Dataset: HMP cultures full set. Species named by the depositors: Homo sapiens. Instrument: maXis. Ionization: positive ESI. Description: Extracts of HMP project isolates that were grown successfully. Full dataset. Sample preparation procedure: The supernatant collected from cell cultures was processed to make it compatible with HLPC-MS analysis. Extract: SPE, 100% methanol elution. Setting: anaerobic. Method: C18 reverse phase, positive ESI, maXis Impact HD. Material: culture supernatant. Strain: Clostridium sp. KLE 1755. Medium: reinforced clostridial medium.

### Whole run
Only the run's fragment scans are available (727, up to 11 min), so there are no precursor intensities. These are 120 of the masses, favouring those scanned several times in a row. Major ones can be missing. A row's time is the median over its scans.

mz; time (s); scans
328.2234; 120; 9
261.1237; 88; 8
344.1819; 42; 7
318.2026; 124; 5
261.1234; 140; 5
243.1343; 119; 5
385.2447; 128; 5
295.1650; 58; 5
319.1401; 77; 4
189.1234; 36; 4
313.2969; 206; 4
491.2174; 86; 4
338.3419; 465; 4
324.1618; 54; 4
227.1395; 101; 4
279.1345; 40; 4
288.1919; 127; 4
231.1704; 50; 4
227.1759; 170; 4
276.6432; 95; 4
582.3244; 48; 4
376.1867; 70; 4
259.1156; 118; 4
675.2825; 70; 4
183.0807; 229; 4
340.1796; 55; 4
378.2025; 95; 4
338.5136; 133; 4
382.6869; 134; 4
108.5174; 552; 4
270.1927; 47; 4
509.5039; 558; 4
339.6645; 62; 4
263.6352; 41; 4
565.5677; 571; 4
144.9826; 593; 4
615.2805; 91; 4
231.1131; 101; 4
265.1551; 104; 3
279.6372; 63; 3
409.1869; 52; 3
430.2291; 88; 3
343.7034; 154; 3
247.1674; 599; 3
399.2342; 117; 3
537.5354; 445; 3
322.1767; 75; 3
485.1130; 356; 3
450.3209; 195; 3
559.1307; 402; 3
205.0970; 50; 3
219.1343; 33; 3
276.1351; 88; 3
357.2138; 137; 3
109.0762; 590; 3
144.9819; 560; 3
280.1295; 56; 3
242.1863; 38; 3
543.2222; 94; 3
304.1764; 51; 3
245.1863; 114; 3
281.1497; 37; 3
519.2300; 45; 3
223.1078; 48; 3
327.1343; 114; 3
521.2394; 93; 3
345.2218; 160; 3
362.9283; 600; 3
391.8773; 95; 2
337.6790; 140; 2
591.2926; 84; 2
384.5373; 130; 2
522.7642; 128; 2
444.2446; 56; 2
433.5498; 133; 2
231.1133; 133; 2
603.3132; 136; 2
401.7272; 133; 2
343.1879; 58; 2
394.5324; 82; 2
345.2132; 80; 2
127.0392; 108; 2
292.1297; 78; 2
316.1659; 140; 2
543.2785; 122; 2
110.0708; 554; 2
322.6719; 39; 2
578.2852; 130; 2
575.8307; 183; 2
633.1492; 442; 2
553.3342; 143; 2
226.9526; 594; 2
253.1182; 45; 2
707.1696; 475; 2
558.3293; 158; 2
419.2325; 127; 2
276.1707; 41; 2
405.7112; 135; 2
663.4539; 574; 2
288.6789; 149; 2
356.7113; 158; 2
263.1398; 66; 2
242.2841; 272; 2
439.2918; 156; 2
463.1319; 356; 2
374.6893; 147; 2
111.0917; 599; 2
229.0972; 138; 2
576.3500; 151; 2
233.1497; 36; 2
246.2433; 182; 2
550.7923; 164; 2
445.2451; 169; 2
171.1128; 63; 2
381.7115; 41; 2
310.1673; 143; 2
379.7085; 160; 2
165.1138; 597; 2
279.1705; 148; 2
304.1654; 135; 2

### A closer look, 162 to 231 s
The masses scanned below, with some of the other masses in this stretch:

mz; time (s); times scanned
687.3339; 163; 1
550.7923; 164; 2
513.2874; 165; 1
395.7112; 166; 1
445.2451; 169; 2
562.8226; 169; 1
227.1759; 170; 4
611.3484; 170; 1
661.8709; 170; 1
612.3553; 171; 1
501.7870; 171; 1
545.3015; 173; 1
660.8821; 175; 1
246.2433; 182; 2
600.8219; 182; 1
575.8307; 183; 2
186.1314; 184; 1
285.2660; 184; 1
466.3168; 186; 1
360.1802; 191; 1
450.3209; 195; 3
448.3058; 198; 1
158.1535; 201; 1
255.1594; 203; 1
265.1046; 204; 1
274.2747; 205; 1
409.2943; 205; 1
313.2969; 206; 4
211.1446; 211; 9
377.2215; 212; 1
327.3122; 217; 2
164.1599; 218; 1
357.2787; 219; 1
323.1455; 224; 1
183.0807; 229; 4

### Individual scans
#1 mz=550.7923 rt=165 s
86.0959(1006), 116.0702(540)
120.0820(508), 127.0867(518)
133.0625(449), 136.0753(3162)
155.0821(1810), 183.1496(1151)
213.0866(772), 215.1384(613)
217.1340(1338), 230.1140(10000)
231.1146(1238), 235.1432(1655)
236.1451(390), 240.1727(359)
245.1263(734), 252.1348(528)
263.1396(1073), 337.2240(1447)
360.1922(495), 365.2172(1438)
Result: Small ions: 116.0702 C5H10NO2+, 86.0959 C5H12N+. Formula: undetermined. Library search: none.

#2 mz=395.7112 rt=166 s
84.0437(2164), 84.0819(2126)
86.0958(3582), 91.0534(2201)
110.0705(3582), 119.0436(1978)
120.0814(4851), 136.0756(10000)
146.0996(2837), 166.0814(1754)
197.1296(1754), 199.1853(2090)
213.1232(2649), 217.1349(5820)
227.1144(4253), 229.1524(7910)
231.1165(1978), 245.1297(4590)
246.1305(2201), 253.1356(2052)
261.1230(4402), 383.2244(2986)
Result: Small ions: 120.0814 C8H10N+, 86.0958 C5H12N+, 84.0437 C4H6NO+. Commonly read as 120.0814 (phenylalanine immonium), 86.0958 (leucine or isoleucine immonium), 84.0437 (glutamate or glutamine fragment), though other structures fit. Formula: undetermined. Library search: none.

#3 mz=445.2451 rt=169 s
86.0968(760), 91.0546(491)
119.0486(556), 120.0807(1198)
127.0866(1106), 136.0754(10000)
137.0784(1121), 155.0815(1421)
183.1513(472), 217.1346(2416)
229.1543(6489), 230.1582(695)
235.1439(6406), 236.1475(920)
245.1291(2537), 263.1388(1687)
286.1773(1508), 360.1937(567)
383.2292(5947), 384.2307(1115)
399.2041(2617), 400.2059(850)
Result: Precursor loses C2H6O to 399.2041. Small ions: 120.0807 C8H10N+, 86.0968 C5H12N+. Formula: undetermined. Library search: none.

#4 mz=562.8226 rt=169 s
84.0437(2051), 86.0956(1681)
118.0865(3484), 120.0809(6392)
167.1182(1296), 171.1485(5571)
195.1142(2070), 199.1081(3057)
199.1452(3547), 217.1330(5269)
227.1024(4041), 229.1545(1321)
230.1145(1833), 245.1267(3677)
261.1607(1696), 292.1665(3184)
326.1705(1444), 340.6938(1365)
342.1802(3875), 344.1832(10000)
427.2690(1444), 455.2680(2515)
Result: Small ions: 167.1182 C9H15N2O+, 120.0809 C8H10N+, 118.0865 C5H12NO2+, 86.0956 C5H12N+, 84.0437 C4H6NO+. Commonly read as 120.0809 (phenylalanine immonium), 86.0956 (leucine or isoleucine immonium), 84.0437 (glutamate or glutamine fragment), though other structures fit. Formula: undetermined. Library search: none.

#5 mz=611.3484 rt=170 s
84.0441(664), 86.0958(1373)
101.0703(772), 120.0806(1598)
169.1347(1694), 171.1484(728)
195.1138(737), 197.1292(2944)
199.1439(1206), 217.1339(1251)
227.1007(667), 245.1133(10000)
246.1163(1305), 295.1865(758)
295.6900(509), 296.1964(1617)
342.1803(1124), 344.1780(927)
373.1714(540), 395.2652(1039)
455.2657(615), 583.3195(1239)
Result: Small ions: 120.0806 C8H10N+, 101.0703 C4H9N2O+, 86.0958 C5H12N+, 84.0441 C4H6NO+. Commonly read as 120.0806 (phenylalanine immonium), though other structures fit. Formula: undetermined. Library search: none.

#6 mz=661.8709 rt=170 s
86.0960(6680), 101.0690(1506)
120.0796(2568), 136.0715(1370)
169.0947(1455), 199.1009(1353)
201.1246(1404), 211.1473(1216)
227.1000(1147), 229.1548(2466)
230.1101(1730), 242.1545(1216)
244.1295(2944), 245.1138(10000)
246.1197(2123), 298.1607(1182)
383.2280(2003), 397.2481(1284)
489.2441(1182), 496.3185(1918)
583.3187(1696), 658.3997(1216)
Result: Small ions: 86.0960 C5H12N+. Commonly read as 86.0960 (leucine or isoleucine immonium), though other structures fit. Formula: undetermined. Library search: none.

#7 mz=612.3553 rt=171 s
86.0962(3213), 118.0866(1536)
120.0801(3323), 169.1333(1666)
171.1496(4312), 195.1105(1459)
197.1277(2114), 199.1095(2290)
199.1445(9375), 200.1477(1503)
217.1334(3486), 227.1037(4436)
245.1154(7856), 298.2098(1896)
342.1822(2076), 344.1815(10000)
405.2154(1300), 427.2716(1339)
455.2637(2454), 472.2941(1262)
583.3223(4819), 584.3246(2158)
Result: Small ions: 171.1496 C9H19N2O+, 120.0801 C8H10N+, 118.0866 C5H12NO2+, 86.0962 C5H12N+. Commonly read as 120.0801 (phenylalanine immonium), 86.0962 (leucine or isoleucine immonium), though other structures fit. Formula: undetermined. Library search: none.

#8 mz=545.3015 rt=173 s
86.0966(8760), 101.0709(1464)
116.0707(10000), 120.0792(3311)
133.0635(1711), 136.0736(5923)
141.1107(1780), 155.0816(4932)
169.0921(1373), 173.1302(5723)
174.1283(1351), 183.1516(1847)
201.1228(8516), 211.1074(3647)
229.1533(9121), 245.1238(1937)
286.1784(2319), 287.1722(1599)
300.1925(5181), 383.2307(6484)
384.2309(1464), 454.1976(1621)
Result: Small ions: 174.1283 C12H16N+, 116.0707 C5H10NO2+, 101.0709 C4H9N2O+, 86.0966 C5H12N+. Commonly read as 86.0966 (leucine or isoleucine immonium), though other structures fit. Formula: undetermined. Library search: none.

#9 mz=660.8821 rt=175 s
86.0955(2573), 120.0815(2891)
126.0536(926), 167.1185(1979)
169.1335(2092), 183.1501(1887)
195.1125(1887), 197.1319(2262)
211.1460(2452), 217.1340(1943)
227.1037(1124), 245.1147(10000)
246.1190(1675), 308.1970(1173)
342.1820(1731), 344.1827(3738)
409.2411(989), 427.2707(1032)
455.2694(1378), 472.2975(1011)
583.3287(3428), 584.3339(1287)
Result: Small ions: 167.1185 C9H15N2O+, 120.0815 C8H10N+, 86.0955 C5H12N+. Commonly read as 120.0815 (phenylalanine immonium), 86.0955 (leucine or isoleucine immonium), though other structures fit. Formula: undetermined. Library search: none.

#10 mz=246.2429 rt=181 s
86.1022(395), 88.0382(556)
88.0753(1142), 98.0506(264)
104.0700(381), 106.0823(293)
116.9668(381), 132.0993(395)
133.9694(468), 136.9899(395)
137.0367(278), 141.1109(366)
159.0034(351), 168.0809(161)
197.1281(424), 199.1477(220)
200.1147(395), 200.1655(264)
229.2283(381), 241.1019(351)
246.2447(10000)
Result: Small ions: 104.0700 C4H10NO2+, 88.0753 C4H10NO+. Formula: undetermined. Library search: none.

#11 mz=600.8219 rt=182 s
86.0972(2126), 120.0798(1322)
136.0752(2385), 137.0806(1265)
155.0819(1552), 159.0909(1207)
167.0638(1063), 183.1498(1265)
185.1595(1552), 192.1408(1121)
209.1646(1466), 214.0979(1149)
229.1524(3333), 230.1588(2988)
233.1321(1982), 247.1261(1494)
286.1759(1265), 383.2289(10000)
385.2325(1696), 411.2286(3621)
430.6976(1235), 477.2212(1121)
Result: Small ions: 159.0909 C10H11N2+, 86.0972 C5H12N+. Commonly read as 86.0972 (leucine or isoleucine immonium), though other structures fit. Formula: undetermined. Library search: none.

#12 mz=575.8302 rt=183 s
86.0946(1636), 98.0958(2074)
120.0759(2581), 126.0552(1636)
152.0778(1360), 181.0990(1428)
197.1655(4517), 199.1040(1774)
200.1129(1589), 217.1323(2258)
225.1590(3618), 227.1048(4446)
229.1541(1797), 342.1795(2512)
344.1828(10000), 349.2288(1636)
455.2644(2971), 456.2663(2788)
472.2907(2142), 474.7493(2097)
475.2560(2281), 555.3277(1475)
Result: Small ions: 126.0552 C6H8NO2+, 98.0958 C6H12N+. Formula: undetermined. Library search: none.

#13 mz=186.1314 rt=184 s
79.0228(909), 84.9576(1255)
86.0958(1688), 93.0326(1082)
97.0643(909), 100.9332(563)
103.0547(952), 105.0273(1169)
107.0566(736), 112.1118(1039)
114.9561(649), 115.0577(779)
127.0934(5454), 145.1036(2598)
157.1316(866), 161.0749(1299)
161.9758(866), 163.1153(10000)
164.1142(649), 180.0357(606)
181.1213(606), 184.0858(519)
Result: Small ions: 112.1118 C7H14N+, 86.0958 C5H12N+. Commonly read as 86.0958 (leucine or isoleucine immonium), though other structures fit. Formula: undetermined. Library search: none.

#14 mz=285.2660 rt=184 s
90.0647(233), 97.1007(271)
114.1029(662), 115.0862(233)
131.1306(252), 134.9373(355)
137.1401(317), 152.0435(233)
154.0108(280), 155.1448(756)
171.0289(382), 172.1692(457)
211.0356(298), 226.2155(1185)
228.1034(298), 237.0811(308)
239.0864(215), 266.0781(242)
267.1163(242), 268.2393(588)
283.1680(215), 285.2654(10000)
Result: Best ion formula, uncertain: C15H33N4O+.

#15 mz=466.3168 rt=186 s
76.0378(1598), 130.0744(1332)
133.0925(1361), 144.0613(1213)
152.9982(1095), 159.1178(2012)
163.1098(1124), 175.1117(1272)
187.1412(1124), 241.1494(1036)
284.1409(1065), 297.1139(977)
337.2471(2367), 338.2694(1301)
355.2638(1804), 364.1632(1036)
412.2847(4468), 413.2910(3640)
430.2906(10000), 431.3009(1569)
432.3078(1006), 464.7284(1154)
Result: Composition C26H44NO6+; not identified further. A better scan would help confirm this.

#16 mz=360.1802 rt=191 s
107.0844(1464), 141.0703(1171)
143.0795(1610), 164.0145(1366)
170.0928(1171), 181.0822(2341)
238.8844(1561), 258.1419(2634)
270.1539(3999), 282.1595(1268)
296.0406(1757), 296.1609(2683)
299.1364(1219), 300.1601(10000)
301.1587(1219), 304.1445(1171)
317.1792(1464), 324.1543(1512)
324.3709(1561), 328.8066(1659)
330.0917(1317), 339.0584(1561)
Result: Precursor loses C2H4O2 to 300.1601. Small ions: 141.0703 C11H9+. Formula: undetermined. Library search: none.

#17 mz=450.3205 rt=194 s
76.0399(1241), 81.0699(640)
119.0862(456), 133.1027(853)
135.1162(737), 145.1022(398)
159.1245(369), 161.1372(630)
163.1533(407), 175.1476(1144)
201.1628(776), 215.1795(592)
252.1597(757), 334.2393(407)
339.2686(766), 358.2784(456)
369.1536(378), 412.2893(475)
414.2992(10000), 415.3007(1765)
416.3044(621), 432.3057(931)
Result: C26H44NO5+; most likely C26H43NO5 as [M+H]+. No structure assigned. Estimated probability 0.84. Class: Steroids and steroid derivatives. A better scan would help confirm this.
Structure candidates for C26H43NO5 [M+H]+, most likely first: 0.24 glycodeoxycholic acid, CC(CCC(=O)NCC(=O)O)C1CCC2C3CCC4CC(O)CCC4(C)C3CC(O)C12C; 0.04 Glycohyodeoxycholic acid, CC(CCC(=O)NCC(=O)O)C1CCC2C3CC(O)C4CC(O)CCC4(C)C3CCC12C; 0.72 something else
Peak formulas, by exact mass: 76.0399 C2H6NO2+; 81.0699 C6H9+; 119.0862 C9H11+; 135.1162 C10H15+; 175.1476 C13H19+; 201.1628 C15H21+; 215.1795 C16H23+; 252.1597 C14H22NO3+ (C12H22O2 lost); 334.2393 C20H32NO3+ (C6H12O2 lost); 339.2686 C24H35O+; 414.2992 C26H40NO3+ (2 H2O lost)

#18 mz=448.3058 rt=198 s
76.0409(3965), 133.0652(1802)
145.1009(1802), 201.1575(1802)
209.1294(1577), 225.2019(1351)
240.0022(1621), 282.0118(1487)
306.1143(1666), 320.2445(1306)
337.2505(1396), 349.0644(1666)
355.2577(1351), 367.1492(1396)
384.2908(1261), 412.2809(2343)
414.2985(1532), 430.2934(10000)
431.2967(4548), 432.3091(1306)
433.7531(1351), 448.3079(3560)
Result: Composition C26H42NO5+; not identified further. Much of the strong signal is not assigned to this ion.

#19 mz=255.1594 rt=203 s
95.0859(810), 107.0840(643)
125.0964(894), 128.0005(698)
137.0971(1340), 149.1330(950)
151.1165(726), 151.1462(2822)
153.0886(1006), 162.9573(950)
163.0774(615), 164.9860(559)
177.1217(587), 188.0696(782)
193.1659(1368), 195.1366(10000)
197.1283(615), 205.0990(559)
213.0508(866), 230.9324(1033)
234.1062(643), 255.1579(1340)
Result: C14H23O4+; most likely C14H22O4 as [M+H]+. No structure assigned. Estimated probability 0.72.
Peak formulas, by exact mass: 95.0859 C7H11+ (C7H12O4 lost); 107.0840 C8H11+ (C6H12O4 lost); 125.0964 C8H13O+ (C6H10O3 lost); 149.1330 C11H17+ (C3H6O4 lost); 195.1366 C12H19O2+ (C2H4O2 lost); 255.1579 C14H23O4+ precursor

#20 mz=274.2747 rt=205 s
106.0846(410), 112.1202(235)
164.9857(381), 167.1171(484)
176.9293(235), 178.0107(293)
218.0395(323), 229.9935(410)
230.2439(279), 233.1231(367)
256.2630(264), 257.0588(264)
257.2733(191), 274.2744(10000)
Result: C16H36NO2+; most likely C16H35NO2 as [M+H]+. No structure assigned.

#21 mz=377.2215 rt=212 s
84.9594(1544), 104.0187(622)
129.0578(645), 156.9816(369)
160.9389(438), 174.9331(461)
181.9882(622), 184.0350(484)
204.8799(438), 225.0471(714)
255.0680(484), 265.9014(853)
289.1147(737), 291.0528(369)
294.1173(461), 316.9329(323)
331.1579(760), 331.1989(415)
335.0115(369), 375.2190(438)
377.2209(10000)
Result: Best ion formula, uncertain: C22H30N2NaO2+. Another ion of the same compound would help confirm this.

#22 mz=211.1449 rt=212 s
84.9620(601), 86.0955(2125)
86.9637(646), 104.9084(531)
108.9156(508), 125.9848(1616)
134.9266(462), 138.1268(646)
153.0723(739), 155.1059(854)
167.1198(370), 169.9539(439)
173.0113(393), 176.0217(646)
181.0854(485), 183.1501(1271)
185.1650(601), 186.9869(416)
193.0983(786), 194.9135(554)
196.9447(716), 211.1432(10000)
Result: Best ion formula, uncertain: C11H19N2O2+.

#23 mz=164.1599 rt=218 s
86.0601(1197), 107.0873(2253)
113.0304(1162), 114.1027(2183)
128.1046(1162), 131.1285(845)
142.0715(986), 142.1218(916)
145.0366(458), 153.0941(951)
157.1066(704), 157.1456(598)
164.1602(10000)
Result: Formula: undetermined. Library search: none.

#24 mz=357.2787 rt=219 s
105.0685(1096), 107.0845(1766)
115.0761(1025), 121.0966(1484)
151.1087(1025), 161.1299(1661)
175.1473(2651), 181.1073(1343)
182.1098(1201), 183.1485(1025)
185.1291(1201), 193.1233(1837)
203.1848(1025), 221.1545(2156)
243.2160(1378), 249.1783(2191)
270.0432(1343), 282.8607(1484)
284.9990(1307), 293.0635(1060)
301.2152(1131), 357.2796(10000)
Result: Best ion formula, uncertain: C24H37O2+.

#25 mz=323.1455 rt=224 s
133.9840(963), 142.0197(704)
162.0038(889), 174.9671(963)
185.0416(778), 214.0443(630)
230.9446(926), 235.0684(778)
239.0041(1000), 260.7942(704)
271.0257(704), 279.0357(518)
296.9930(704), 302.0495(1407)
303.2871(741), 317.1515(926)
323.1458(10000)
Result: Best ion formula, uncertain: C15H24NaO6+. Another ion of the same compound would help confirm this.

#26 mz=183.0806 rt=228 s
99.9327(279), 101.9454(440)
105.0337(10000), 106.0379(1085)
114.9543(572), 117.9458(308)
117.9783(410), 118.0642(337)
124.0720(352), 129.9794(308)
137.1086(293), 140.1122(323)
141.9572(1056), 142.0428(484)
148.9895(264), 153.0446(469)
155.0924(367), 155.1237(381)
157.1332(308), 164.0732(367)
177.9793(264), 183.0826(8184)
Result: Precursor loses C6H6 to 105.0337. Candidate ion formulas, none certain: C13H11O+, score 0.61. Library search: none.

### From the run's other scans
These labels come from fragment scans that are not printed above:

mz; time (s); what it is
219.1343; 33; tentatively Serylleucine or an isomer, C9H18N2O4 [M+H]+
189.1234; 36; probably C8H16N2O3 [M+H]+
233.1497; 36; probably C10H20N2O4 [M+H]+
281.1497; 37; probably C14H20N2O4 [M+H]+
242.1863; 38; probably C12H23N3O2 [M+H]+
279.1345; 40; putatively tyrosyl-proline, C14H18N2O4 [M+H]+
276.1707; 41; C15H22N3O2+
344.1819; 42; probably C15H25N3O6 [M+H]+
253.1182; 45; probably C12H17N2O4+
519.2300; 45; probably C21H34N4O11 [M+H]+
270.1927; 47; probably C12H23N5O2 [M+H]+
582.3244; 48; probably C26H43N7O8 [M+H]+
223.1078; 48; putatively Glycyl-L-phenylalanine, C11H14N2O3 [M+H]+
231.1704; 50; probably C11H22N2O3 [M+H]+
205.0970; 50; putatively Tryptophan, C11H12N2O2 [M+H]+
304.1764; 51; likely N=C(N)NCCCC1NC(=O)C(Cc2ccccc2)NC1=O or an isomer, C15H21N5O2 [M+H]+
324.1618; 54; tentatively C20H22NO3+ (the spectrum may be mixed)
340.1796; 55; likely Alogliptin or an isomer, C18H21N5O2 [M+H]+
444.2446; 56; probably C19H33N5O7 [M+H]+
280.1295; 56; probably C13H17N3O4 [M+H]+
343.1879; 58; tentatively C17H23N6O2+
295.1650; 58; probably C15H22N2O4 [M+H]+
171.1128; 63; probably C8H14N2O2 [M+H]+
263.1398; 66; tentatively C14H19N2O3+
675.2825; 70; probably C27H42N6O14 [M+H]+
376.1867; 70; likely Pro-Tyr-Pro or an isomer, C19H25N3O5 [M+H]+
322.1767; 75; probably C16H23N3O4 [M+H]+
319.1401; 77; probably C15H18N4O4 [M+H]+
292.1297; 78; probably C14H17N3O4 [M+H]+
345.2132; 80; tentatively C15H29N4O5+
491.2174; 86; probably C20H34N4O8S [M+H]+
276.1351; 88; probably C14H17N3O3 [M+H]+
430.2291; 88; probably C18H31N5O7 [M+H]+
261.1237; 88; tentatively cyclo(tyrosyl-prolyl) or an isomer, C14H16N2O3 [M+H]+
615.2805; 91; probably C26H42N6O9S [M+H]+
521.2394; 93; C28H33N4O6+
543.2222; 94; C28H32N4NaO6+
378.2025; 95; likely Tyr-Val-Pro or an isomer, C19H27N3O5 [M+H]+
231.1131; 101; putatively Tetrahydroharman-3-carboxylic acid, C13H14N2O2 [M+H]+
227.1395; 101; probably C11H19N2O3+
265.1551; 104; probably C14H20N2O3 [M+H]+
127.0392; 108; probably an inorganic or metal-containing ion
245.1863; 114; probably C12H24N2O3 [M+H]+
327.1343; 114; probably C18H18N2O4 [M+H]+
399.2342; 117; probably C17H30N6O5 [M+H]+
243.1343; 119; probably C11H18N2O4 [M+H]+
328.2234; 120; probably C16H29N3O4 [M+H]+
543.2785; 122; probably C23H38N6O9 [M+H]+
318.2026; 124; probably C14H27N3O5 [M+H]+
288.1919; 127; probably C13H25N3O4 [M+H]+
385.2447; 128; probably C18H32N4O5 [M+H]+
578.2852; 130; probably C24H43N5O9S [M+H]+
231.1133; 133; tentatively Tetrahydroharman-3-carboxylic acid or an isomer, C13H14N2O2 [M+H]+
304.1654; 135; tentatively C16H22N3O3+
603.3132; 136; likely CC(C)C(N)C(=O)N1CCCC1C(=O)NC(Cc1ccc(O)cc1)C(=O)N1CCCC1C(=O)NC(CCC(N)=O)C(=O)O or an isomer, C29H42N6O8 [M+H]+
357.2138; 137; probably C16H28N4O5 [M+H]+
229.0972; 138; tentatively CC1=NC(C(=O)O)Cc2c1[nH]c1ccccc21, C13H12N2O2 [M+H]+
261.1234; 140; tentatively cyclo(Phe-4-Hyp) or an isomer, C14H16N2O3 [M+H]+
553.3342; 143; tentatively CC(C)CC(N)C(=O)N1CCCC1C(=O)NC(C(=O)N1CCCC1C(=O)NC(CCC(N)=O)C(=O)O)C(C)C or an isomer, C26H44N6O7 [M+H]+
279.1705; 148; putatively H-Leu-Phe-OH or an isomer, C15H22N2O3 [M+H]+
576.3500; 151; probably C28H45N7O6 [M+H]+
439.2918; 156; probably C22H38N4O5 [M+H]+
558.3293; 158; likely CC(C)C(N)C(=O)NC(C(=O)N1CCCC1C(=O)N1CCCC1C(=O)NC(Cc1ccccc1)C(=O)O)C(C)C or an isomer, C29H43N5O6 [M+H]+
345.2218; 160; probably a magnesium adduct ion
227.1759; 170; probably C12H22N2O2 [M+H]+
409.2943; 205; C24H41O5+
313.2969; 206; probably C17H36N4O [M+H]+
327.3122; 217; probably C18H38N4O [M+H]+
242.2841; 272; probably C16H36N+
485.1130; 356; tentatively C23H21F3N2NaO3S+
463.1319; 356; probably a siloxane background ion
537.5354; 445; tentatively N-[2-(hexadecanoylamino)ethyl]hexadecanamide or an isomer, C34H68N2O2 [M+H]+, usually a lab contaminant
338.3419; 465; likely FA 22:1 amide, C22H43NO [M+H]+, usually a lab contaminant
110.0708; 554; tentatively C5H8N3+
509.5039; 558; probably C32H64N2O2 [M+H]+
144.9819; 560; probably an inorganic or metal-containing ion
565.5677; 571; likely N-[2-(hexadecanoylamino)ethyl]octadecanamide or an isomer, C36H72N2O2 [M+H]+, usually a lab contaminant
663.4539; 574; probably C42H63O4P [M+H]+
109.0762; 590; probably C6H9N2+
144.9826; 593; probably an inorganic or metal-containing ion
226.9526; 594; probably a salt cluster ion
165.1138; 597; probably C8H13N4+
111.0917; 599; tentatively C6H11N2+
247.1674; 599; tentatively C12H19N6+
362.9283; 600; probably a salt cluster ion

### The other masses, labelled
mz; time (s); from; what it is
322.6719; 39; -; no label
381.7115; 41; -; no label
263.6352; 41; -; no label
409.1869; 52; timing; probably [2M+H]+ of the molecule that gives 205.0970 (putatively Tryptophan)
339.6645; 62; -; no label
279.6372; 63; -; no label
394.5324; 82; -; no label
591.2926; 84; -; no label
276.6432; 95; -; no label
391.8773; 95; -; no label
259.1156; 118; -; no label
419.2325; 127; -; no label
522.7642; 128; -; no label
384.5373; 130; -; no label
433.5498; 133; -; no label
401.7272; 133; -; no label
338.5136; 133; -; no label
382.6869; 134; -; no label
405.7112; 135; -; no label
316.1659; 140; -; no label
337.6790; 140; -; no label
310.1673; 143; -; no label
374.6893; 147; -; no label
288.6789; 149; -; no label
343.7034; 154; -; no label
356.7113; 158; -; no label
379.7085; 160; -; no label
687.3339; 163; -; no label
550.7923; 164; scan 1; no label
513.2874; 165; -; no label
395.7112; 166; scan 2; no label
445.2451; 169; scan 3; no label
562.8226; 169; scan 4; no label
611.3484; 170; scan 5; no label
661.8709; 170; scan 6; no label
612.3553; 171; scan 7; no label
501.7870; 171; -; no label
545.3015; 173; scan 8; no label
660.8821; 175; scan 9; no label
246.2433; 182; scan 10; no label
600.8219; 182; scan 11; no label
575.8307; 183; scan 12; no label
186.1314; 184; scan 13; no label
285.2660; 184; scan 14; tentatively C15H33N4O+
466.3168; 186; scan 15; probably C26H44NO6+
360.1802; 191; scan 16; no label
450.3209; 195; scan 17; probably C26H43NO5 [M+H]+
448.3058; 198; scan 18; probably C26H42NO5+ (the spectrum may be mixed)
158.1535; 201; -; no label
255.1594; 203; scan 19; probably C14H22O4 [M+H]+
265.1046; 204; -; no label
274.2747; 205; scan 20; probably C16H35NO2 [M+H]+
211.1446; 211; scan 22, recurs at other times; tentatively C11H19N2O2+ (perhaps background, or a peak's tail)
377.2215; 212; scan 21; tentatively C22H30N2NaO2+
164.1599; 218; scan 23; no label
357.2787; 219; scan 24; tentatively C24H37O2+
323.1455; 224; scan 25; tentatively C15H24NaO6+
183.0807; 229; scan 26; no label
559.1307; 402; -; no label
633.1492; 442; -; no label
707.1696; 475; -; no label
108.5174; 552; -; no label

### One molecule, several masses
- At 50 s, 2 masses probably come from one molecule, putatively Tryptophan (C11H12N2O2): 205.0970 [M+H]+ and 409.1869 [2M+H]+.